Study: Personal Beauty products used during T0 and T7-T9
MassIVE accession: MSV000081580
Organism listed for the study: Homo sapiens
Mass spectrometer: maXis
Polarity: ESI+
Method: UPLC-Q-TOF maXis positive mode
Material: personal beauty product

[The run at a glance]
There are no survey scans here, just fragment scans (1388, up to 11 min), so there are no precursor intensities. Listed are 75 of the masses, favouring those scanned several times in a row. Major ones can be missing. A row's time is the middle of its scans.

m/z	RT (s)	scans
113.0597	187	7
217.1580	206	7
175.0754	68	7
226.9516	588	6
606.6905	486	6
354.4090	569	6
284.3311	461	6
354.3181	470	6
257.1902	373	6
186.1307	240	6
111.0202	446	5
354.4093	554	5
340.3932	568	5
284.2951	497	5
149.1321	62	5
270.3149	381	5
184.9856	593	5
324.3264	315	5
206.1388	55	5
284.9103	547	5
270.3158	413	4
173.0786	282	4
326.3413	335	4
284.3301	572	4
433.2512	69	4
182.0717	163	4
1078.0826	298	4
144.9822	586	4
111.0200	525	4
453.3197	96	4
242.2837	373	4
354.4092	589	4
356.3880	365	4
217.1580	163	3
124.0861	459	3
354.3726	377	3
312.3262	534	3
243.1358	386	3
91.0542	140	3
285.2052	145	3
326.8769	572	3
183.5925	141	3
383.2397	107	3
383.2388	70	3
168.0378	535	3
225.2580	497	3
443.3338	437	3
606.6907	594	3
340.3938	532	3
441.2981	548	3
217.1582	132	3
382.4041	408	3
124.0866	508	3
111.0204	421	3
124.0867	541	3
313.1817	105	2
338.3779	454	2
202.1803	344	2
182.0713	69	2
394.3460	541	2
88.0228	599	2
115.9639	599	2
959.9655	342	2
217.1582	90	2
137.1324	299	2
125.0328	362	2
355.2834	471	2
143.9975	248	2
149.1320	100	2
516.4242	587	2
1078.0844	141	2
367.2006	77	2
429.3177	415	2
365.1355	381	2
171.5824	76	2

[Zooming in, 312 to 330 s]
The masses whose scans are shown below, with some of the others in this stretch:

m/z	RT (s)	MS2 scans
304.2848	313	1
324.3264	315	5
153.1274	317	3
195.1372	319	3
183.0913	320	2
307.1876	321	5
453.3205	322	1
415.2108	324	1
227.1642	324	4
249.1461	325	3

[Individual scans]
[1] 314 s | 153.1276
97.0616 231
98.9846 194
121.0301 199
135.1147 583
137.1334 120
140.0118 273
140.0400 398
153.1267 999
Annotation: Likely formula C10H16O ([M+H]+, ion C10H17O+).

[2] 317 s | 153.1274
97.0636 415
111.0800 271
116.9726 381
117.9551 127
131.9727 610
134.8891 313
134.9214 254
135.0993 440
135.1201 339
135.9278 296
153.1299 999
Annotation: Mass differences fit C3H6 to 111.0800, C4H8 to 97.0636.

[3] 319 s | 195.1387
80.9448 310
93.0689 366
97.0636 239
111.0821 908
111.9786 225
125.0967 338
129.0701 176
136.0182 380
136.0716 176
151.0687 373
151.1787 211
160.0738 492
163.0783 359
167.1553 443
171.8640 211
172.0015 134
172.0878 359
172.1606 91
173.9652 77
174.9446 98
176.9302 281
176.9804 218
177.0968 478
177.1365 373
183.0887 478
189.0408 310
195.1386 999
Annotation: Ion formula probably C12H19O2+. Possibly formed in the source. Some main peaks are unassigned, so the spectrum may be mixed.

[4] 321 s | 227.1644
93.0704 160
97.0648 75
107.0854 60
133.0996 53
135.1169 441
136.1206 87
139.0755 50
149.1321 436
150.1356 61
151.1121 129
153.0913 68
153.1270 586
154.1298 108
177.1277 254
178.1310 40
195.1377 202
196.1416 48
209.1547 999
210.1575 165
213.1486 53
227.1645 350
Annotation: The ion is C13H23O3+. Confidence 1.00.
Peaks:
- 93.0704 C7H9+
- 97.0648 C6H9O+
- 107.0854 C8H11+
- 133.0996 C10H13+
- 135.1169 C10H15+
- 139.0755 C8H11O2+
- 149.1321 C11H17+
- 151.1121 C10H15O+
- 153.0913 C9H13O2+
- 153.1270 C10H17O+
- 177.1277 C12H17O+
- 195.1377 C12H19O2+
- 209.1547 C13H21O2+
- 213.1486 C12H21O3+
- 227.1645 C13H23O3+ precursor

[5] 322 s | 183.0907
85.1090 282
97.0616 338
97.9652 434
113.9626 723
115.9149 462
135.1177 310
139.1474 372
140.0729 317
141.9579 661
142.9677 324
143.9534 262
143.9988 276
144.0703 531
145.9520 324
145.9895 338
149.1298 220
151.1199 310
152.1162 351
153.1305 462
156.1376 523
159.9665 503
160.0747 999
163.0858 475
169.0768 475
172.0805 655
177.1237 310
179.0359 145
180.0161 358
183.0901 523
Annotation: Unassigned.

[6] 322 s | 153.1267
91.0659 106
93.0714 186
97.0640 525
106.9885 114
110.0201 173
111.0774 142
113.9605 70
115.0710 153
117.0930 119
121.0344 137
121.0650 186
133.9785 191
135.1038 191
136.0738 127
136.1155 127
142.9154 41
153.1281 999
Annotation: The ion is C10H17O+. A better scan would help confirm this. Some main peaks are unassigned, so the spectrum may be mixed.

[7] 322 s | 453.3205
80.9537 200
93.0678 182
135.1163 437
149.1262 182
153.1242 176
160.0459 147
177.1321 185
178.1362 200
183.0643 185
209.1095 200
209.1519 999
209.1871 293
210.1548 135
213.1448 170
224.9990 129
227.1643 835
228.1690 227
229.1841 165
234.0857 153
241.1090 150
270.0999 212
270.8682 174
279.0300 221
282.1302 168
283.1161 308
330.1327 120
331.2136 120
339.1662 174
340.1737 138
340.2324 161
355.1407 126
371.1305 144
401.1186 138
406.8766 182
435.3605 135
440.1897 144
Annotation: Ion formula probably C26H45O6+. Some main peaks are unassigned, so the spectrum may be mixed.

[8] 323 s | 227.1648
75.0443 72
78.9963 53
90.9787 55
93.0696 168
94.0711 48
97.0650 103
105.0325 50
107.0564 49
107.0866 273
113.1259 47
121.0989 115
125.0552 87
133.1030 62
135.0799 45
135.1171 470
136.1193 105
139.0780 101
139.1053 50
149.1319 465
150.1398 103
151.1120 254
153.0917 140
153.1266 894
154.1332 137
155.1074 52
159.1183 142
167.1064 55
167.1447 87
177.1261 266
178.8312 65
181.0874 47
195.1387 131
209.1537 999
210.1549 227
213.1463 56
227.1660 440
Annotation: The ion is C13H23O3+. Confidence 1.00.
Peaks:
- 75.0443 C3H7O2+
- 93.0696 C7H9+
- 97.0650 C6H9O+
- 105.0325 C7H5O+
- 107.0866 C8H11+
- 135.1171 C10H15+
- 149.1319 C11H17+
- 151.1120 C10H15O+
- 153.0917 C9H13O2+
- 153.1266 C10H17O+
- 155.1074 C9H15O2+
- 167.1064 C10H15O2+
- 177.1261 C12H17O+
- 195.1387 C12H19O2+
- 209.1537 C13H21O2+
- 227.1660 C13H23O3+ precursor

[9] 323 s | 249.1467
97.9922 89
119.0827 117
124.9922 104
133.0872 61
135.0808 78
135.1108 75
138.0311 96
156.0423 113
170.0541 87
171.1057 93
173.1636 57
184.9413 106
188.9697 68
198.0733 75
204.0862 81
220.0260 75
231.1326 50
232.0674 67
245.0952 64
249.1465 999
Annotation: The ion is C13H22NaO3+. Another ion of the same compound would help confirm this.

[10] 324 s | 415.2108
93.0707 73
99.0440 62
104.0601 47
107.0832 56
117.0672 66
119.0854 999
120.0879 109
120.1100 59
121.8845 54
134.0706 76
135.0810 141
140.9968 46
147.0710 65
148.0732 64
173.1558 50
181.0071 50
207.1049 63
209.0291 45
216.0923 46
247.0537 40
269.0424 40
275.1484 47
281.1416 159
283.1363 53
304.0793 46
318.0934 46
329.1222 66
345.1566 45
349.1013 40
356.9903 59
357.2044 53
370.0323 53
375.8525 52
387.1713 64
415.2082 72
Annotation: Ion formula probably C22H32NaO6+. Confidence 0.87.
Peaks:
- 93.0707 C7H9+
- 99.0440 C5H7O2+
- 119.0854 C9H11+
- 135.0810 C9H11O+
- 415.2082 C22H32NaO6+ precursor

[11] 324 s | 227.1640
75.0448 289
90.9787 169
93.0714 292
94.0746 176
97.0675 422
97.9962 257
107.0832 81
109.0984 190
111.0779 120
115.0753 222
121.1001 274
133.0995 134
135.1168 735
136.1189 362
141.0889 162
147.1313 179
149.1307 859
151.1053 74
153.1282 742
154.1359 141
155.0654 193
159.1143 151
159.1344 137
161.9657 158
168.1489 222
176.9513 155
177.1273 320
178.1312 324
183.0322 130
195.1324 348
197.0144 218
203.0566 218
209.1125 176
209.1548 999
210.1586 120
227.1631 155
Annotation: The ion is C13H23O3+. Some main peaks are unassigned, so the spectrum may be mixed.

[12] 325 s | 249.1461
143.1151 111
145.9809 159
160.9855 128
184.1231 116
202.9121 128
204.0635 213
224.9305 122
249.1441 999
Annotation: The ion is C13H22NaO3+. Another ion of the same compound would help confirm this.

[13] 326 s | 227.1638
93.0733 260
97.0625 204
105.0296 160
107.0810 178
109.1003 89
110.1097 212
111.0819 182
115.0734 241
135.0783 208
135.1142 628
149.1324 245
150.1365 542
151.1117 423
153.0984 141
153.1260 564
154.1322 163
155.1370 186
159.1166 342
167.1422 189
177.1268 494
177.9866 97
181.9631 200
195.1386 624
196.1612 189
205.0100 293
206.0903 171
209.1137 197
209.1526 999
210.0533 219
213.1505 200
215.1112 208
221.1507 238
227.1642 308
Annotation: The ion is C13H23O3+.

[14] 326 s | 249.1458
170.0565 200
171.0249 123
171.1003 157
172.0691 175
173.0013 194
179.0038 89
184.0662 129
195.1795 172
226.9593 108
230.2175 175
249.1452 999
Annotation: The ion is C13H22NaO3+. Another ion of the same compound would help confirm this.

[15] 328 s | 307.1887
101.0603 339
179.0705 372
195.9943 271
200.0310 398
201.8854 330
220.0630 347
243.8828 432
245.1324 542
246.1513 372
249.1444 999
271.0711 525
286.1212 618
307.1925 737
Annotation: Ion formula probably C18H27O4+. Another ion of the same compound would help confirm this. Some main peaks are unassigned, so the spectrum may be mixed.

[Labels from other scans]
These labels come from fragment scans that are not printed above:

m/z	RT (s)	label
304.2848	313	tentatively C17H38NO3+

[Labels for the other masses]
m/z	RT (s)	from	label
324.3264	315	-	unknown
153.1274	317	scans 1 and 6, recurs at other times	probably C10H16O [M+H]+ (perhaps background, or a peak's tail)
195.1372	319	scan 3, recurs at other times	tentatively C12H19O2+ (the spectrum may be mixed) (perhaps background, or a peak's tail)
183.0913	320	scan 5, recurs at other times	unknown (perhaps background, or a peak's tail)
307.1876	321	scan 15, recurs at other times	tentatively C18H27O4+ (the spectrum may be mixed) (perhaps background, or a peak's tail)
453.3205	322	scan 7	tentatively C26H45O6+ (the spectrum may be mixed)
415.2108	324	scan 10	tentatively C22H32NaO6+
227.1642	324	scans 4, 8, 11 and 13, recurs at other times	C13H23O3+ (perhaps background, or a peak's tail)
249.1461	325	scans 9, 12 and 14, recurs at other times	probably C13H22NaO3+ (perhaps background, or a peak's tail)